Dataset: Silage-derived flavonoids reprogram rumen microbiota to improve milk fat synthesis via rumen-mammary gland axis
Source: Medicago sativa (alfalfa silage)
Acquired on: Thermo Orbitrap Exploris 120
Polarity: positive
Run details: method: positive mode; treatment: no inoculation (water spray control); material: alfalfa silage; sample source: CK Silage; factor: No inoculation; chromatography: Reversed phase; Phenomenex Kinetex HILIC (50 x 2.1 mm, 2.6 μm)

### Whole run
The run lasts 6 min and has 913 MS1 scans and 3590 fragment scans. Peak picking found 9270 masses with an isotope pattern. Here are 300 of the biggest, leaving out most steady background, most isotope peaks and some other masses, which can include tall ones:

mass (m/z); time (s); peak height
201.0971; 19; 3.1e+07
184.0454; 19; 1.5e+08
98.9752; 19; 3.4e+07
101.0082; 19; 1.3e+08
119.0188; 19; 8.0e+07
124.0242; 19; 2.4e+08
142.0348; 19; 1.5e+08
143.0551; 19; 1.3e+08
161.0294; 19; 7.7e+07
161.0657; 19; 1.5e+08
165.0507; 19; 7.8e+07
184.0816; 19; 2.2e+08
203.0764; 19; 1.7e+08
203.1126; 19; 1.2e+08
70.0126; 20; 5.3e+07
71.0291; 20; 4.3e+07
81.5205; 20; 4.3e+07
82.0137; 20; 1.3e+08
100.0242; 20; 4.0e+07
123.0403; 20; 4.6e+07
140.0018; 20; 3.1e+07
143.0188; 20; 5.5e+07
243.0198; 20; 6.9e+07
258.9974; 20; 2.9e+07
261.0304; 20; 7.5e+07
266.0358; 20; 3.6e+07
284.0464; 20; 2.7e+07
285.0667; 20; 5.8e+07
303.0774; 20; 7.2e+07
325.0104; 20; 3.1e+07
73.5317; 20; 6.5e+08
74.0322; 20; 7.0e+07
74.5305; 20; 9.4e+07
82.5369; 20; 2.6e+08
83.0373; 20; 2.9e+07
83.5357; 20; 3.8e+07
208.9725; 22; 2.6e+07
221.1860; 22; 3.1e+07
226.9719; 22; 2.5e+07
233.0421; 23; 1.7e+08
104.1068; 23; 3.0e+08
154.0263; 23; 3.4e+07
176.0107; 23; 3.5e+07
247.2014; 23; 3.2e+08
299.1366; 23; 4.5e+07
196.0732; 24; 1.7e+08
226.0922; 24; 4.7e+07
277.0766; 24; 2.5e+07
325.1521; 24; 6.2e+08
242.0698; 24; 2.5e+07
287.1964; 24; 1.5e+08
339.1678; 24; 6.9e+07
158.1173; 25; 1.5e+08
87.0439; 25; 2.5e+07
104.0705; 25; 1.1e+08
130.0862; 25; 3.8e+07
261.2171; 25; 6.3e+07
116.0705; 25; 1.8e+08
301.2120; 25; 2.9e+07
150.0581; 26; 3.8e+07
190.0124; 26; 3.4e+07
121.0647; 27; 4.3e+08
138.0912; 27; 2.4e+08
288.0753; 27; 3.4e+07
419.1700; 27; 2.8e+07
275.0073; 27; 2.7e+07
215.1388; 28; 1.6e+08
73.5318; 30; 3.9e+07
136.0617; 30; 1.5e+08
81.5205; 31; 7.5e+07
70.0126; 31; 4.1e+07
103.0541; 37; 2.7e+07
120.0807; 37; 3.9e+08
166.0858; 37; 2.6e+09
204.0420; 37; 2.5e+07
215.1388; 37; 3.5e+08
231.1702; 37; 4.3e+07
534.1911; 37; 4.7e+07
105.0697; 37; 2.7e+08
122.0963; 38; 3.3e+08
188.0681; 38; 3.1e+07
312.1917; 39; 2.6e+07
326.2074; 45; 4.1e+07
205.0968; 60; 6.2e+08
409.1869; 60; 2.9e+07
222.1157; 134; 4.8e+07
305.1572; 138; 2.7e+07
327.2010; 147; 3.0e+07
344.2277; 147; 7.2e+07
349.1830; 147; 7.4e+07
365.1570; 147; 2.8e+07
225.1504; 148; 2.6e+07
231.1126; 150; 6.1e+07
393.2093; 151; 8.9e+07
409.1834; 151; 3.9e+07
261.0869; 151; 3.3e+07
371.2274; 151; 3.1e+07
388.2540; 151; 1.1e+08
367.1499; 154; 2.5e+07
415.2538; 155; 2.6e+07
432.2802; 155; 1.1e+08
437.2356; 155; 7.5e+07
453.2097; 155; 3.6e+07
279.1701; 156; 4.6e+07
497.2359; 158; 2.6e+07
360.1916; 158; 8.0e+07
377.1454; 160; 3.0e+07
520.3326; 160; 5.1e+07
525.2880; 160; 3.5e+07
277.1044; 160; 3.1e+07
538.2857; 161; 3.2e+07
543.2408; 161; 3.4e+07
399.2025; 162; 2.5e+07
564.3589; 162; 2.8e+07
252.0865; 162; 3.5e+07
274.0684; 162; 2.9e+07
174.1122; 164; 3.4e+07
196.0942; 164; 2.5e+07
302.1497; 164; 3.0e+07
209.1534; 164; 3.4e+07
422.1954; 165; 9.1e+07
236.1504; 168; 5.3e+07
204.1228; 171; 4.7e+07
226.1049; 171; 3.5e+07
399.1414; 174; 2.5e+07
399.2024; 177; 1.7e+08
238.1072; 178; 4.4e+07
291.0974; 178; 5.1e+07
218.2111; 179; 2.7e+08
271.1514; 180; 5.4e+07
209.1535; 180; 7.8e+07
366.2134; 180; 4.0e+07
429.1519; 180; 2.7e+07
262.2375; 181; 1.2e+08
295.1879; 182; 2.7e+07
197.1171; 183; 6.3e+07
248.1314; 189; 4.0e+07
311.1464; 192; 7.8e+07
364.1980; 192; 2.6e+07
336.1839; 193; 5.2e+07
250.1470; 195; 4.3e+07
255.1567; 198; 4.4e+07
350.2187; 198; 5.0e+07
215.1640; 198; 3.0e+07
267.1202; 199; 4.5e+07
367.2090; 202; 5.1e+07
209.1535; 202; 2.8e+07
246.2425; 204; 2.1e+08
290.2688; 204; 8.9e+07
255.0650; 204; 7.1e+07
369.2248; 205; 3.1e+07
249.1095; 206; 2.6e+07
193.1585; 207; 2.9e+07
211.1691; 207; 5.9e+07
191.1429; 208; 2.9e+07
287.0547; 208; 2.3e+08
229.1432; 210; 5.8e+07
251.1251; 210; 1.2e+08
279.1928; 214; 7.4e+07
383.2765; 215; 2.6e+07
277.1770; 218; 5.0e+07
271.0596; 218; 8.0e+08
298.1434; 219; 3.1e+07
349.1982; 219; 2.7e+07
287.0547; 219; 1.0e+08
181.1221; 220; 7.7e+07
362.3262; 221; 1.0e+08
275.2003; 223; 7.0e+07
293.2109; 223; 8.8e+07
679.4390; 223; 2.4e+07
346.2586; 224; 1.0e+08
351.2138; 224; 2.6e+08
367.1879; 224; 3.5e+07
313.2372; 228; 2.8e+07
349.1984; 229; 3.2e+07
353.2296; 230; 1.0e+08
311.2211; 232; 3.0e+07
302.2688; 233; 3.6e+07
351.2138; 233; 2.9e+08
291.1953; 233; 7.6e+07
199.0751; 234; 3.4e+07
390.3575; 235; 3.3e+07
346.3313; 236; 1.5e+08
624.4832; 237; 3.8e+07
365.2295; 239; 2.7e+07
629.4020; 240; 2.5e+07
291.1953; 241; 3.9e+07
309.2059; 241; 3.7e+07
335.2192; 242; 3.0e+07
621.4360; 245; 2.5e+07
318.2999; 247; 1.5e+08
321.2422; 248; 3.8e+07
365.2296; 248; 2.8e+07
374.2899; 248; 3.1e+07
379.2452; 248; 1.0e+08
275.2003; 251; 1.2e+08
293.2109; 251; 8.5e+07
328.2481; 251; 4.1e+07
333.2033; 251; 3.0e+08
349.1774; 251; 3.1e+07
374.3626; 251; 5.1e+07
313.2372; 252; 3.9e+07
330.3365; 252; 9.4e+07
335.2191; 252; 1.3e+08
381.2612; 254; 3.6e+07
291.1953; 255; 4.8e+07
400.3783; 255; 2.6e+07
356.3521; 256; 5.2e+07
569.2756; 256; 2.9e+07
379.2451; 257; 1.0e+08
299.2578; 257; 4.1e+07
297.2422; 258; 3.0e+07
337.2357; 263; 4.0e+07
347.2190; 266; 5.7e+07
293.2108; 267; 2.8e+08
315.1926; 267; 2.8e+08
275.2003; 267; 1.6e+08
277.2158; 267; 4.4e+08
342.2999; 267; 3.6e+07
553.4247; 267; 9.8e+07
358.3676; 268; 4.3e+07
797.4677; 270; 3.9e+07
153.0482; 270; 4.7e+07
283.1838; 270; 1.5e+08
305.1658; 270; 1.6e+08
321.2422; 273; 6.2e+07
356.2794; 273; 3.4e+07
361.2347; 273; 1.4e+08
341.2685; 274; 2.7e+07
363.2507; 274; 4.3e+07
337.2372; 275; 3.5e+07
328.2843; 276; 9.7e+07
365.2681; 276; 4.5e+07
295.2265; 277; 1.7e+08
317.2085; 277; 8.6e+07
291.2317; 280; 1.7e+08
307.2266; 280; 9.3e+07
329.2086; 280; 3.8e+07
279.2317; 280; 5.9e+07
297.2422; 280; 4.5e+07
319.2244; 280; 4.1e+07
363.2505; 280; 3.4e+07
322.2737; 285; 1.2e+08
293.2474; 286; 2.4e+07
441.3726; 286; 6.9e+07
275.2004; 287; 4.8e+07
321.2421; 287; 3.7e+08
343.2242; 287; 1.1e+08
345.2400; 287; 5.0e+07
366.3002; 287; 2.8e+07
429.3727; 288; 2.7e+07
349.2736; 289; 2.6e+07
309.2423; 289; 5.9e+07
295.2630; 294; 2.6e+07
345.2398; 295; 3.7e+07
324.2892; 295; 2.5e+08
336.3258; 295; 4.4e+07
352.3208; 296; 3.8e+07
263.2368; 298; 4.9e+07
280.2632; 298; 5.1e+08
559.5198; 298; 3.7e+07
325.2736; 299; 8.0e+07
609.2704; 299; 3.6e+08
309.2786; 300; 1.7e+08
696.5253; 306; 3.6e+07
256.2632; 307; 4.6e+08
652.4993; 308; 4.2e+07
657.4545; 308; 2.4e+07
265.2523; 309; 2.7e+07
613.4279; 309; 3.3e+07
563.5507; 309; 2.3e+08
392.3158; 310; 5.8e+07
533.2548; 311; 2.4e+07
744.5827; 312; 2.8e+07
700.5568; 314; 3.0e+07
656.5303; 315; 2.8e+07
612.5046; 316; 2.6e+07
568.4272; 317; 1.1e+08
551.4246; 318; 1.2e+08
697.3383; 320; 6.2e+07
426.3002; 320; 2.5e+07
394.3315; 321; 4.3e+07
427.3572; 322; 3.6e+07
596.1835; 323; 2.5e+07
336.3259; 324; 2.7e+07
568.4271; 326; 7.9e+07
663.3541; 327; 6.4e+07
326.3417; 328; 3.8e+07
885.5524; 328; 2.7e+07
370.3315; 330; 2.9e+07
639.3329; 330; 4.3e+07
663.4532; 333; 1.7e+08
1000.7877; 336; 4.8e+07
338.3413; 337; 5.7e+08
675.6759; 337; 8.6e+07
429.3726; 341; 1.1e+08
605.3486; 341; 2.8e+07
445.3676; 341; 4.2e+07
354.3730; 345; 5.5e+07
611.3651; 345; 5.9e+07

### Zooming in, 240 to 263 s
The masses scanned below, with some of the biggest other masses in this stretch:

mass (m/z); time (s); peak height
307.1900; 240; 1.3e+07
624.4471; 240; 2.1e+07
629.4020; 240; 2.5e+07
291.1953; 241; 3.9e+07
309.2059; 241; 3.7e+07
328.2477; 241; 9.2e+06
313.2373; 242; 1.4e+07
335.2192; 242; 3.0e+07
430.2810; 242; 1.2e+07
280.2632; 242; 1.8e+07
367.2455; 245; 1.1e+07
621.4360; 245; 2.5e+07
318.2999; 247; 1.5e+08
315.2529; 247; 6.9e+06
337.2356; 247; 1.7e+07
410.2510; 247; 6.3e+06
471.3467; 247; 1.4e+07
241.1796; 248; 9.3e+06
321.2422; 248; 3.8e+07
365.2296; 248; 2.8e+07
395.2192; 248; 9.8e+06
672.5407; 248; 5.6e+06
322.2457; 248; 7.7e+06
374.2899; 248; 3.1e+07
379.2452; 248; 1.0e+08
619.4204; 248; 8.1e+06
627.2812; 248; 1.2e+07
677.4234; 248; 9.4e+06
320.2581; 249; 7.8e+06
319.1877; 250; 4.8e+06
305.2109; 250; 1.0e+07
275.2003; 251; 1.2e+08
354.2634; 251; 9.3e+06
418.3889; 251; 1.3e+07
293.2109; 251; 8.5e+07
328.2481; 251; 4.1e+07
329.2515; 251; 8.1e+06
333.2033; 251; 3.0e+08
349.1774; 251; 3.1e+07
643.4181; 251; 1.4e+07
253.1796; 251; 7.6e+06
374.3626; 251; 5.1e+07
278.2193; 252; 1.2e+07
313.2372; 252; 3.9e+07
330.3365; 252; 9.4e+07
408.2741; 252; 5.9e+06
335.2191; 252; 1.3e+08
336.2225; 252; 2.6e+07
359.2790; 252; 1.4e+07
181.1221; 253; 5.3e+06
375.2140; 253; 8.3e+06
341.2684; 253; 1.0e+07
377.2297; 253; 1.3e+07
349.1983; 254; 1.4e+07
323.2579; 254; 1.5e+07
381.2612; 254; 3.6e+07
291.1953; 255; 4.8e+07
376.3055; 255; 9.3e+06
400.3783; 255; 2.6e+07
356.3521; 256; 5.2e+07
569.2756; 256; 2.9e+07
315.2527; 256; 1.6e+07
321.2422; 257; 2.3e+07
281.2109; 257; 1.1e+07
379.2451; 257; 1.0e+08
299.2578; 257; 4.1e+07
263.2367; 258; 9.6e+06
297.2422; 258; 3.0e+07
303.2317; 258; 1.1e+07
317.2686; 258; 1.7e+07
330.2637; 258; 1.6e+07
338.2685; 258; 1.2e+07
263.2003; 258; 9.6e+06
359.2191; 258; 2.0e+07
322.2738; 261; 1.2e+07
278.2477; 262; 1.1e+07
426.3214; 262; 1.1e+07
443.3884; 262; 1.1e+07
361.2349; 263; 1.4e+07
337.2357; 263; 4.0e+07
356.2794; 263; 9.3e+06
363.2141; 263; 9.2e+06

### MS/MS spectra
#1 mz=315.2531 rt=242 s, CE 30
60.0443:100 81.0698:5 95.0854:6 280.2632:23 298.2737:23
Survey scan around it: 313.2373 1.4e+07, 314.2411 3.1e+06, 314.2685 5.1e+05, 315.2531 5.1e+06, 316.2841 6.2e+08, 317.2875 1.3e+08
Best ion formula, uncertain: C18H35O4+. This ion alone may not settle the call. Much of the strong signal is not assigned to this ion.

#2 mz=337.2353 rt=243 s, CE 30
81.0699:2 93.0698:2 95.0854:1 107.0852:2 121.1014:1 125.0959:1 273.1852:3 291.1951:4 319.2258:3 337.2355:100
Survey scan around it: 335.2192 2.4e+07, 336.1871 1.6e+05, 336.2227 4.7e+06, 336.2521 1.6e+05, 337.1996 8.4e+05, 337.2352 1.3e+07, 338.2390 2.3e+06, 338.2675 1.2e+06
Best ion formula, uncertain: C18H34NaO4+. The call may need more than this one scan.
Peak assignments:
- 81.0699 C6H9+
- 93.0698 C7H9+
- 95.0854 C7H11+
- 107.0852 C8H11+
- 121.1014 C9H13+
- 125.0959 C8H13O+
- 337.2355 C18H34NaO4+ precursor

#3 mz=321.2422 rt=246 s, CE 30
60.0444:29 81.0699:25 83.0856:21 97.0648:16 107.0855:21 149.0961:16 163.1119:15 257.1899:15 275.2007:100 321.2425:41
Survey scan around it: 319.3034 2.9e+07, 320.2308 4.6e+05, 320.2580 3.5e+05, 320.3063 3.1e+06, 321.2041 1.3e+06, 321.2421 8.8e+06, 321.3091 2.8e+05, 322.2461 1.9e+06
A weak lead: FA 18:4;O ethyl ester, C20H32O3, [M+H]+.
Peak assignments:
- 81.0699 C6H9+
- 83.0856 C6H11+
- 97.0648 C6H9O+
- 107.0855 C8H11+
- 149.0961 C10H13O+ loss of C10H20O2
- 163.1119 C11H15O+ loss of C9H18O2
- 257.1899 C18H25O+
- 275.2007 C18H27O2+ loss of C2H6O
- 321.2425 C20H33O3+ precursor

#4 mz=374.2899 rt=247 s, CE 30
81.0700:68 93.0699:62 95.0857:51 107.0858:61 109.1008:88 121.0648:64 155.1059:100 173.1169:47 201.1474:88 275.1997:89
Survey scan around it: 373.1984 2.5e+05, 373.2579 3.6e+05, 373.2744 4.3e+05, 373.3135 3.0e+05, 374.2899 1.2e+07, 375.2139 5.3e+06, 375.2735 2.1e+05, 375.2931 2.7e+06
The ion is C20H40NO5+.
Peak assignments:
- 81.0700 C6H9+
- 93.0699 C7H9+
- 95.0857 C7H11+
- 107.0858 C8H11+
- 109.1008 C8H13+
- 121.0648 C8H9O+
- 155.1059 C9H15O2+
- 173.1169 C9H17O3+
- 275.1997 C18H27O2+

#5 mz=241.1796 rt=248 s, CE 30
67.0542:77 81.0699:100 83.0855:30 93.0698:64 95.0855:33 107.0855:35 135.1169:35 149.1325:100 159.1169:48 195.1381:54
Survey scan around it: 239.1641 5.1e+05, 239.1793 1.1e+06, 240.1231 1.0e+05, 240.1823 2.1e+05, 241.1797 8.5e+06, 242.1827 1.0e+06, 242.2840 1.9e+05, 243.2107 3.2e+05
A weak lead: FA 12:2;O ethyl ester, C14H24O3, [M+H]+.
Peak assignments:
- 67.0542 C5H7+ loss of C9H18O3
- 81.0699 C6H9+ loss of C8H16O3
- 83.0855 C6H11+ loss of C8H14O3
- 93.0698 C7H9+ loss of C7H16O3
- 95.0855 C7H11+ loss of C7H14O3
- 107.0855 C8H11+ loss of C6H14O3
- 135.1169 C10H15+ loss of C4H10O3
- 149.1325 C11H17+ loss of C3H8O3
- 159.1169 C12H15+
- 195.1381 C12H19O2+ loss of C2H6O

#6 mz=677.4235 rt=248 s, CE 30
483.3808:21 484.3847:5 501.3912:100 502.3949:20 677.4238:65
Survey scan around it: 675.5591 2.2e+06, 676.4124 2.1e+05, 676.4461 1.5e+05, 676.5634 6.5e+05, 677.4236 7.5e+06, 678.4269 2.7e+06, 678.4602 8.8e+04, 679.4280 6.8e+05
Likely formula C36H62O10 ([M+Na]+, ion C36H62NaO10+).
Peak assignments:
- 483.3808 C30H52NaO3+ loss of C6H10O7
- 501.3912 C30H54NaO4+ loss of C6H8O6
- 677.4238 C36H62NaO10+ precursor

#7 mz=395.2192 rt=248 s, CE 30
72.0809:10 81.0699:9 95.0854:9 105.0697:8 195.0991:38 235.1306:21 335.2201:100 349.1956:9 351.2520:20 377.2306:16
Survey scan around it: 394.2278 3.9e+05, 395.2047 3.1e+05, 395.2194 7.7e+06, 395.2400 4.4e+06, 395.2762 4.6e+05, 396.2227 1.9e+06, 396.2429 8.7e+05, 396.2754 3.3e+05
Appears at about the same time as scan 4, and the two masses fit one molecule, C20H36O5, as [M+NH4]+ there and [M+K]+ here. So this ion is probably C20H36KO5+.

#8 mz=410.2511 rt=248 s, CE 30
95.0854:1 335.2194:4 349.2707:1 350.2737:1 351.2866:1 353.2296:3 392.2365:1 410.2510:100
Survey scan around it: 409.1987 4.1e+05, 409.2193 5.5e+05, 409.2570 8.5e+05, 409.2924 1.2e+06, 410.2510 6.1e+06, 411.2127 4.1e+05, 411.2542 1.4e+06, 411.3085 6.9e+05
Best ion formula, uncertain: C20H37NNaO6+. This ion alone may not settle the call.
Peak assignments:
- 95.0854 C7H11+
- 335.2194 C18H32NaO4+ loss of C2H5NO2
- 353.2296 C18H34NaO5+ loss of C2H3NO
- 410.2510 C20H37NNaO6+ precursor

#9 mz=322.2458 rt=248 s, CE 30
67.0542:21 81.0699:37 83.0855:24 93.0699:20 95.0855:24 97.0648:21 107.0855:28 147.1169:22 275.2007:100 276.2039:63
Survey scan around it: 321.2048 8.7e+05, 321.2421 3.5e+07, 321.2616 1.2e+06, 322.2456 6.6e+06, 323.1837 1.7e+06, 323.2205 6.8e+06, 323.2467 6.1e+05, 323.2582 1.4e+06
A weak lead: FA 18:4;O ethyl ester, C20H32O3, [M+H]+. What was isolated is the M+1 isotope of that ion.

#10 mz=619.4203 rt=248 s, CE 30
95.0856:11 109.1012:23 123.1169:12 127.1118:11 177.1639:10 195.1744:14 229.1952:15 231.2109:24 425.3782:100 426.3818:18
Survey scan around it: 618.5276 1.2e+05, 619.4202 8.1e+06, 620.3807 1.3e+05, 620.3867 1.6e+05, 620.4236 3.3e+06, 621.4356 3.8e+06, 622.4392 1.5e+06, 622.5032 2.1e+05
The ion is C36H59O8+.
Peak assignments:
- 95.0856 C7H11+
- 109.1012 C8H13+
- 123.1169 C9H15+
- 127.1118 C8H15O+
- 177.1639 C13H21+
- 195.1744 C13H23O+
- 229.1952 C17H25+
- 231.2109 C17H27+
- 425.3782 C30H49O+ loss of C6H10O7

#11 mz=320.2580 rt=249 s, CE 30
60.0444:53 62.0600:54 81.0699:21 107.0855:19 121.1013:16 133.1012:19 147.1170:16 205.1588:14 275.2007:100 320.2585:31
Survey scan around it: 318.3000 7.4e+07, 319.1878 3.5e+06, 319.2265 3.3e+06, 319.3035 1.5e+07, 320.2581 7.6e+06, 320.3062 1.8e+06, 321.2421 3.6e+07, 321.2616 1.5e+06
N-acylethanolamine; NAE 18:4; C20H33NO2; [M+H]+. Double-bond position and branching are not determined.
Peak assignments:
- 60.0444 C2H6NO+
- 62.0600 C2H8NO+
- 81.0699 C6H9+
- 107.0855 C8H11+
- 121.1013 C9H13+ loss of C11H21NO2
- 133.1012 C10H13+ loss of C10H21NO2
- 147.1170 C11H15+ loss of C9H19NO2
- 205.1588 C14H21O+ loss of C6H13NO
- 275.2007 C18H27O2+ loss of C2H7N
- 320.2585 C20H34NO2+ precursor

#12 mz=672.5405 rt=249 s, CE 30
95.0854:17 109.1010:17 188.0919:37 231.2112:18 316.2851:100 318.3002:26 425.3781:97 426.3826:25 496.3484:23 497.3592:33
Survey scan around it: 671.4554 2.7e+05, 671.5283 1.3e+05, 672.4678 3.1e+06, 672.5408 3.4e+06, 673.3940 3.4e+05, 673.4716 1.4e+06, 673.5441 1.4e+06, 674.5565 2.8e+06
Best ion formula, uncertain: C38H74NO8+.
Peak assignments:
- 95.0854 C7H11+
- 109.1010 C8H13+
- 188.0919 C8H14NO4+
- 231.2112 C17H27+
- 316.2851 C18H38NO3+
- 318.3002 C18H40NO3+

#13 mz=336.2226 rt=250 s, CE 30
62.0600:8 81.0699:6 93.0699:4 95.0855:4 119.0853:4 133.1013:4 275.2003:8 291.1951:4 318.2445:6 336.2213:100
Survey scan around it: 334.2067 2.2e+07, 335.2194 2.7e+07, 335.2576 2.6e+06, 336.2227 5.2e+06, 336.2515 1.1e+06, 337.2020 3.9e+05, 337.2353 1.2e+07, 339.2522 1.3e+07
Best ion formula, uncertain: C18H32NaO4+. What was isolated is the M+1 isotope of that ion.

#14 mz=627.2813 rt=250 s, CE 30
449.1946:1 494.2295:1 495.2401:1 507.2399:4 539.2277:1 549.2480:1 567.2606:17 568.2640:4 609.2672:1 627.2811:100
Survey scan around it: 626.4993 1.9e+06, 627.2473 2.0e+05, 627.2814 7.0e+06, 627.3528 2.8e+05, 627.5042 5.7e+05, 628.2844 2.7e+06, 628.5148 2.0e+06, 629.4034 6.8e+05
Likely formula C35H38N4O7 ([M+H]+, ion C35H39N4O7+). Likely class: Tetrapyrroles and derivatives.
Peak assignments:
- 494.2295 C27H32N3O6+ loss of C8H7NO
- 495.2401 C30H31N4O3+ loss of C5H8O4
- 507.2399 C31H31N4O3+ loss of C4H8O4
- 539.2277 C31H31N4O5+ loss of C4H8O2
- 549.2480 C33H33N4O4+ loss of C2H6O3
- 567.2606 C33H35N4O5+ loss of C2H4O2
- 627.2811 C35H39N4O7+ precursor
Candidates for C35H38N4O7 [M+H]+, with the chance of each:
- CCC1c2cc3[nH]c4c(c3C)C(=O)C(O)(C(=O)OC)c4c3nc(cc4[nH]c(cc(n2)C1C)c(C(C)=O)c4C)C(C)C3CCC(=O)O 42%
- none of these 58%

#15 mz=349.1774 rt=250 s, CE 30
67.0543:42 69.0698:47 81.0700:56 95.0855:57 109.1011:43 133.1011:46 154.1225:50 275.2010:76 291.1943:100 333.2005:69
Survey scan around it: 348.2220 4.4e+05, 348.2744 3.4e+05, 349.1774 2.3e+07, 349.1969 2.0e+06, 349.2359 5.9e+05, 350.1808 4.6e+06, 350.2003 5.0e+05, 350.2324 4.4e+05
Best ion formula, uncertain: C18H30KO4+.
Peak assignments:
- 67.0543 C5H7+
- 69.0698 C5H9+
- 81.0700 C6H9+
- 95.0855 C7H11+
- 109.1011 C8H13+
- 133.1011 C10H13+
- 275.2010 C18H27O2+

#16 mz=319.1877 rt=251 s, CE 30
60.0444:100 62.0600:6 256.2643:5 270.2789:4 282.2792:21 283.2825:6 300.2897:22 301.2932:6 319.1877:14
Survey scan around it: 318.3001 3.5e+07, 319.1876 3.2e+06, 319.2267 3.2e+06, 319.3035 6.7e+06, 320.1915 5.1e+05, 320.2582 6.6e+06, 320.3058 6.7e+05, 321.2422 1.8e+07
Best ion formula, uncertain: C17H28NaO4+. This ion alone may not settle the call. Much of the strong signal is not assigned to this ion. The spectrum may be mixed.

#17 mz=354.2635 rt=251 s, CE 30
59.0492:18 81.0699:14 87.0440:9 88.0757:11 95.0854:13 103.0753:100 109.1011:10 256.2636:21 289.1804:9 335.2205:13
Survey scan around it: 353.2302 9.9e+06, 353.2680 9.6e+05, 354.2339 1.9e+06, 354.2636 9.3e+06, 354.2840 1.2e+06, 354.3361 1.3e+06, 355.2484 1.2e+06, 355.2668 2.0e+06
The ion is C20H36NO4+.
Peak assignments:
- 59.0492 C3H7O+
- 81.0699 C6H9+
- 87.0440 C4H7O2+
- 95.0854 C7H11+
- 103.0753 C5H11O2+
- 109.1011 C8H13+
- 256.2636 C16H34NO+ loss of C4H2O3

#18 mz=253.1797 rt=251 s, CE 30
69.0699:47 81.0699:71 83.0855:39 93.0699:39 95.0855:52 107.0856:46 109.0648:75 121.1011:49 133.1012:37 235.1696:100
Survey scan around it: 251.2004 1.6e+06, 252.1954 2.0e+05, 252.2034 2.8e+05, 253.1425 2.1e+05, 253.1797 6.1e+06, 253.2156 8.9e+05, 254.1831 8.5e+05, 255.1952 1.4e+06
The ion is C15H25O3+.
Peak assignments:
- 69.0699 C5H9+ loss of C10H16O3
- 81.0699 C6H9+ loss of C9H16O3
- 83.0855 C6H11+ loss of C9H14O3
- 93.0699 C7H9+ loss of C8H16O3
- 95.0855 C7H11+ loss of C8H14O3
- 107.0856 C8H11+ loss of C7H14O3
- 109.0648 C7H9O+ loss of C8H16O2
- 121.1011 C9H13+ loss of C6H12O3
- 133.1012 C10H13+ loss of C5H12O3
- 235.1696 C15H23O2+ loss of H2O

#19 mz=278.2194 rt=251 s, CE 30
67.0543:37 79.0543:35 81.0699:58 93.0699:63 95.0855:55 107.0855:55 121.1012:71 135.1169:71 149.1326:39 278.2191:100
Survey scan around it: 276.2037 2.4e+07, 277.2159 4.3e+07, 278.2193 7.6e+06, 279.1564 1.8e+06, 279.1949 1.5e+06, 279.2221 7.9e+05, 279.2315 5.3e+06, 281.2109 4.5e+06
The ion is C18H29O2+. Likely class: Fatty Acyls. What was isolated is the M+1 isotope of that ion.

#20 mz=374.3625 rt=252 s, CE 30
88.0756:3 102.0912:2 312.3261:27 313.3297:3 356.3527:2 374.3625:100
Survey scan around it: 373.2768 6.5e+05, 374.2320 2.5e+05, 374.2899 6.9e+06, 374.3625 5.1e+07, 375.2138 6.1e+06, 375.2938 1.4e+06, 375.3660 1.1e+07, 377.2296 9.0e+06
Tentatively 2-[hexadecyl-[2-(2-hydroxyethoxy)ethyl]amino]ethanol, CCCCCCCCCCCCCCCCN(CCO)CCOCCO or a related isomer (C22H47NO3, [M+H]+).
Peak assignments:
- 88.0756 C4H10NO+
- 102.0912 C5H12NO+
- 312.3261 C20H42NO+ loss of C2H6O2
- 356.3527 C22H46NO2+ loss of H2O
- 374.3625 C22H48NO3+ precursor

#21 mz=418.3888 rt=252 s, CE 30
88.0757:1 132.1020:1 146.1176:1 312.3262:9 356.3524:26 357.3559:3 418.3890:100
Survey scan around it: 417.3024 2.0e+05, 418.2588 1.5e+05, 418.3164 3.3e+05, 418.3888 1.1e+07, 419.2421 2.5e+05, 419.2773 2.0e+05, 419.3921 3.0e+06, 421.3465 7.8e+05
The ion is C24H52NO4+.
Peak assignments:
- 88.0757 C4H10NO+
- 132.1020 C6H14NO2+
- 146.1176 C7H16NO2+
- 312.3262 C20H42NO+ loss of C4H10O3
- 356.3524 C22H46NO2+ loss of C2H6O2
- 418.3890 C24H52NO4+ precursor

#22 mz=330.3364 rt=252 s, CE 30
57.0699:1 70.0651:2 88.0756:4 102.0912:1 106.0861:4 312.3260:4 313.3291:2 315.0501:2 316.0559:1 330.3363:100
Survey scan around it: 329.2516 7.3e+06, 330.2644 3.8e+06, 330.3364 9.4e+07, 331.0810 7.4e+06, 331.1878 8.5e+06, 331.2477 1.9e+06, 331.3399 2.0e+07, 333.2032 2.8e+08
The ion is C20H44NO2+.
Peak assignments:
- 57.0699 C4H9+
- 312.3260 C20H42NO+ loss of H2O
- 330.3363 C20H44NO2+ precursor

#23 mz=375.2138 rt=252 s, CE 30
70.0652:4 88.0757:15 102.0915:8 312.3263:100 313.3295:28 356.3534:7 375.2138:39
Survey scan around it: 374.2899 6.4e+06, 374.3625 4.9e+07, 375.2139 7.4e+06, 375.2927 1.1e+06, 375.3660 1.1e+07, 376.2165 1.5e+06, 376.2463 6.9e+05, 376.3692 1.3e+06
Best ion formula, uncertain: C20H32NaO5+. A better scan would help confirm this. The spectrum may be mixed.

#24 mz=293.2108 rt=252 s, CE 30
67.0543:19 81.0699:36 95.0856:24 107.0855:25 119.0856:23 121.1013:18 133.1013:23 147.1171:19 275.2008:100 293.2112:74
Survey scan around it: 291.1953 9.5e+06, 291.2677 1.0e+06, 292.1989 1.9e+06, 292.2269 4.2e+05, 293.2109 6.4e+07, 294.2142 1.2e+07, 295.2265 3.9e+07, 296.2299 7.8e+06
Appears at about the same time as scan 15, and together they fit one molecule, C18H30O4, as [M+K]+ there and [M+H-H2O]+ here. That would make the ion C18H29O3+.
Peak assignments:
- 67.0543 C5H7+
- 81.0699 C6H9+
- 95.0856 C7H11+ loss of C11H18O3
- 107.0855 C8H11+ loss of C10H18O3
- 119.0856 C9H11+ loss of C9H18O3
- 121.1013 C9H13+ loss of C9H16O3
- 133.1013 C10H13+ loss of C8H16O3
- 147.1171 C11H15+ loss of C7H14O3
- 275.2008 C18H27O2+ loss of H2O
- 293.2112 C18H29O3+ precursor

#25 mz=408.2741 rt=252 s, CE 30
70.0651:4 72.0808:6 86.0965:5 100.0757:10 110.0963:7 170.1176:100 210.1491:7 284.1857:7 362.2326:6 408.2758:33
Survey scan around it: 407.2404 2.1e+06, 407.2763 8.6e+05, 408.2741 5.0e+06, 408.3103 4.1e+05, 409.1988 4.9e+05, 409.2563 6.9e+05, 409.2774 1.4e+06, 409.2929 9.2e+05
Best ion formula, uncertain: C23H38NO5+.
Peak assignments:
- 70.0651 C4H8N+
- 72.0808 C4H10N+
- 86.0965 C5H12N+
- 100.0757 C5H10NO+
- 110.0963 C7H12N+
- 170.1176 C9H16NO2+
- 210.1491 C12H20NO2+ loss of C11H18O3
- 284.1857 C15H26NO4+ loss of C8H12O
- 362.2326 C21H32NO4+ loss of C2H6O
- 408.2758 C23H38NO5+ precursor

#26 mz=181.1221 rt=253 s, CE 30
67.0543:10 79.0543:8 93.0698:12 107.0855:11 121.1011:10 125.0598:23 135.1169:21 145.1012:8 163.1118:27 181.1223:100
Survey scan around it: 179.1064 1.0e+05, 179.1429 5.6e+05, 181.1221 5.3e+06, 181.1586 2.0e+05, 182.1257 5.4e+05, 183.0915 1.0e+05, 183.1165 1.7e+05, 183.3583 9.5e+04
The ion is C11H17O2+.
Peak assignments:
- 67.0543 C5H7+ loss of C6H10O2
- 79.0543 C6H7+ loss of C5H10O2
- 93.0698 C7H9+ loss of C4H8O2
- 107.0855 C8H11+ loss of C3H6O2
- 121.1011 C9H13+ loss of C2H4O2
- 125.0598 C7H9O2+ loss of C4H8
- 135.1169 C10H15+ loss of CH2O2
- 145.1012 C11H13+ loss of 2 H2O
- 163.1118 C11H15O+ loss of H2O
- 181.1223 C11H17O2+ precursor

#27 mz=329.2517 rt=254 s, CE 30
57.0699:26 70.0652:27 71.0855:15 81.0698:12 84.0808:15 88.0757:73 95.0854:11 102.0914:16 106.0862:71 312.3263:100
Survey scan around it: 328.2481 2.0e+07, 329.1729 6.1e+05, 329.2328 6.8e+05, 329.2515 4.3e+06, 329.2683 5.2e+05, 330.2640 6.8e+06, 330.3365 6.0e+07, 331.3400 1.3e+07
The ion is C18H34NO4+. What was isolated is the M+1 isotope of that ion.

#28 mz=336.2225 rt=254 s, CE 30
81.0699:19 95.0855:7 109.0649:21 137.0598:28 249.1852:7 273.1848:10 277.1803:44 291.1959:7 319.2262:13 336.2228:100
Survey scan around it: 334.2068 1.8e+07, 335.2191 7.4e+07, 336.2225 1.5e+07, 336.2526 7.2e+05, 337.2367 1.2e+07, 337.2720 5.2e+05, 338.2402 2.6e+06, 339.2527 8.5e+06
Best ion formula, uncertain: C18H32NaO4+. What was isolated is the M+1 isotope of that ion.

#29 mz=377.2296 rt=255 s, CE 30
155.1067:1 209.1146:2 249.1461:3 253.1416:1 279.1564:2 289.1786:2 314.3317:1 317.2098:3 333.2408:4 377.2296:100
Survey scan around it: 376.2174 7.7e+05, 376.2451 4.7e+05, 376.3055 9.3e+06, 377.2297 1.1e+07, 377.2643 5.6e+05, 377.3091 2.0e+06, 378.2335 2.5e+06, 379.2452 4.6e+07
Losses from the precursor: CO2 to 333.2408, C2H4O2 to 317.2098. Low-mass fragments fit 155.1067 C9H15O2+.

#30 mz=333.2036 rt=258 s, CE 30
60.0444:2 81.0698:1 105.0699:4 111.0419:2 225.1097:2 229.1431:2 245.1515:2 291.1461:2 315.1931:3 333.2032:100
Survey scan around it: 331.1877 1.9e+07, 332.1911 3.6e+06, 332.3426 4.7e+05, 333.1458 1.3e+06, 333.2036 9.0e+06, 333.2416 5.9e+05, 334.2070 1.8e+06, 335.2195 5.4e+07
Comes out with scan 15, and together they fit one molecule, C18H30O4, as [M+K]+ there and [M+Na]+ here. That would make the ion C18H30NaO4+.
Peak assignments:
- 81.0698 C6H9+
- 105.0699 C8H9+
- 111.0419 C4H8NaO2+
- 225.1097 C10H18NaO4+ loss of C8H12
- 229.1431 C12H21O4+ loss of C6H9Na
- 245.1515 C14H22NaO2+ loss of C4H8O2
- 315.1931 C18H28NaO3+ loss of H2O
- 333.2032 C18H30NaO4+ precursor

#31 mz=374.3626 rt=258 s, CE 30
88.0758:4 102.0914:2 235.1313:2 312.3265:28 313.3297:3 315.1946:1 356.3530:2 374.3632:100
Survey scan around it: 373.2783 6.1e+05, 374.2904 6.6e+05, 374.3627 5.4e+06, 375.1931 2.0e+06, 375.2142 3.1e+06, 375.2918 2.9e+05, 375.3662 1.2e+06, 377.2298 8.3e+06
Tentatively 2-[hexadecyl-[2-(2-hydroxyethoxy)ethyl]amino]ethanol, CCCCCCCCCCCCCCCCN(CCO)CCOCCO or a related isomer (C22H47NO3, [M+H]+).
Peak assignments:
- 88.0758 C4H10NO+
- 102.0914 C5H12NO+
- 312.3265 C20H42NO+ loss of C2H6O2
- 356.3530 C22H46NO2+ loss of H2O
- 374.3632 C22H48NO3+ precursor

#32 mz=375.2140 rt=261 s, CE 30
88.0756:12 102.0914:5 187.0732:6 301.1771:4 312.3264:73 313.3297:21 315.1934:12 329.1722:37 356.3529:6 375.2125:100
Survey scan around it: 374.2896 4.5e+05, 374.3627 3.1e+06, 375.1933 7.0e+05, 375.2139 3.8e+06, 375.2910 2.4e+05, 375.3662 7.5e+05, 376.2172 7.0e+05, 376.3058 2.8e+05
Best ion formula, uncertain: C20H32NaO5+. A better scan would help confirm this.

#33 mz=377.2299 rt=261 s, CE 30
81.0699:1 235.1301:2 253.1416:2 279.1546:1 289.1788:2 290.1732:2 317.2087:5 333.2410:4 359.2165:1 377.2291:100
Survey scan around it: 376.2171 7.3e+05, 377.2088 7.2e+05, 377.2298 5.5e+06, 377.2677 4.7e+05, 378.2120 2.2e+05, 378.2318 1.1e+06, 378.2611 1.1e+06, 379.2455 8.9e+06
Losses from the precursor: CO2 to 333.2410, C2H4O2 to 317.2087. Low-mass fragments fit 81.0699 C6H9+.

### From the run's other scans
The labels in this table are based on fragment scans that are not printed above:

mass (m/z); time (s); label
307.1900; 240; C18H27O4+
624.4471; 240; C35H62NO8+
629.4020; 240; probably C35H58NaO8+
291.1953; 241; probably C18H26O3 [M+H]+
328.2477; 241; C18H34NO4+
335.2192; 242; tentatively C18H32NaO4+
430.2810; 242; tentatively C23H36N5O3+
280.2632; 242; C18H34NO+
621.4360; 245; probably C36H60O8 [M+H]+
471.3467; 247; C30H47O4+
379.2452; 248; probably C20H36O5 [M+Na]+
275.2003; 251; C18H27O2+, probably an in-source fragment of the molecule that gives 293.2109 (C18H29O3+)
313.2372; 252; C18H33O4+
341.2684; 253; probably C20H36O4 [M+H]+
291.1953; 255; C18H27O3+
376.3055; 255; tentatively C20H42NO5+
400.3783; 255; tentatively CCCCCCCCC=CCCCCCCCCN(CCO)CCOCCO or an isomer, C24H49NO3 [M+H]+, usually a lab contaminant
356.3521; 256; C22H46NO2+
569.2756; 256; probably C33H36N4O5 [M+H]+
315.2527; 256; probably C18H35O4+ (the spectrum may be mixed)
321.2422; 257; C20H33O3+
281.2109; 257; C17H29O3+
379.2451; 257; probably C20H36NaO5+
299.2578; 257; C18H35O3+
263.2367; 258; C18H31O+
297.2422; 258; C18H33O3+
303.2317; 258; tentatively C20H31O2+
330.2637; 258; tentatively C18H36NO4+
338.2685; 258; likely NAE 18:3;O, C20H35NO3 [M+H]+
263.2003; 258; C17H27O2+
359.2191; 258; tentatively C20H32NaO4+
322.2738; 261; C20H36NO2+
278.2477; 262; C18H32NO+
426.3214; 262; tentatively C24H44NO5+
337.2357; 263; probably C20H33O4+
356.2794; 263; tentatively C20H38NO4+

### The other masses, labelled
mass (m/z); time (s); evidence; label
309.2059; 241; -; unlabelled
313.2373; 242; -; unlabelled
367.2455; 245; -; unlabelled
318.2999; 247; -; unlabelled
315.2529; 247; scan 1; tentatively C18H35O4+ (the spectrum may be mixed)
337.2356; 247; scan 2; tentatively C18H34NaO4+
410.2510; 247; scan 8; tentatively C20H37NNaO6+
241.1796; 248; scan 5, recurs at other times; tentatively FA 12:2;O ethyl ester, C14H24O3 [M+H]+ (perhaps background, or a peak's tail)
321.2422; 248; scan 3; tentatively FA 18:4;O ethyl ester, C20H32O3 [M+H]+
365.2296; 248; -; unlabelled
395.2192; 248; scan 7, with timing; probably [M+K]+ of the molecule that gives 379.2452 (C20H36O5)
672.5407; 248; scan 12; tentatively C38H74NO8+
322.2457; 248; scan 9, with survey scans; probably an isotope peak of 321.2422
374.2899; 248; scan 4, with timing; probably [M+NH4]+ of the molecule that gives 379.2452 (C20H36O5)
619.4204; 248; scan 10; C36H59O8+
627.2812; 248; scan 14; probably C35H38N4O7 [M+H]+
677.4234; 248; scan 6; probably C36H62O10 [M+Na]+
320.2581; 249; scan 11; NAE 18:4, C20H33NO2 [M+H]+
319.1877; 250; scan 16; tentatively C17H28NaO4+ (the spectrum may be mixed)
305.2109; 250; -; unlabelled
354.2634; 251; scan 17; C20H36NO4+
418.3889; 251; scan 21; C24H52NO4+
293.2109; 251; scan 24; C18H29O3+
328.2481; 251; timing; probably [M+NH4]+ of the molecule that gives 333.2033 (tentatively C18H30O4)
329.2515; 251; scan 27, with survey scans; probably an isotope peak of 328.2481
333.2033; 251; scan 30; tentatively C18H30NaO4+, which with 328.2481, 349.1774 and 643.4181 fits [M+Na]+ of C18H30O4
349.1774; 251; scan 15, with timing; probably [M+K]+ of the molecule that gives 333.2033 (tentatively C18H30O4)
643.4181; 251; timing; probably [2M+Na]+ of the molecule that gives 333.2033 (tentatively C18H30O4)
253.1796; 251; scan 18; C15H25O3+
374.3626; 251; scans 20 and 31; tentatively 2-[hexadecyl-[2-(2-hydroxyethoxy)ethyl]amino]ethanol or an isomer, C22H47NO3 [M+H]+, usually a lab contaminant
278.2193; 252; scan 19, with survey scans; probably an isotope peak of 277.2159
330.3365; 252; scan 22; C20H44NO2+
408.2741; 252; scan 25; tentatively C23H38NO5+
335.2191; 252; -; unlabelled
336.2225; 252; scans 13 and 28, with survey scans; probably an isotope peak of 335.2191
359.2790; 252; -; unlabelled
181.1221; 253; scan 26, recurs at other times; C11H17O2+ (perhaps background, or a peak's tail)
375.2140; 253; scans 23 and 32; tentatively C20H32NaO5+ (the spectrum may be mixed)
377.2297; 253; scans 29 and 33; unlabelled
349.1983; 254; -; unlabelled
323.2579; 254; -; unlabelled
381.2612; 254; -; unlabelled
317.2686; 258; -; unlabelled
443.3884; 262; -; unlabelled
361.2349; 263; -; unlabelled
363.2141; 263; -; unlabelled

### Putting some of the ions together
- At 248 s, 3 masses probably come from one molecule, C20H36O5: 379.2452 [M+Na]+, 374.2899 [M+NH4]+ and 395.2192 [M+K]+.
- At 251 s, 4 masses probably come from one molecule, C18H30O4: 333.2033 [M+Na]+, 328.2481 [M+NH4]+, 349.1774 [M+K]+ and 643.4181 [2M+Na]+.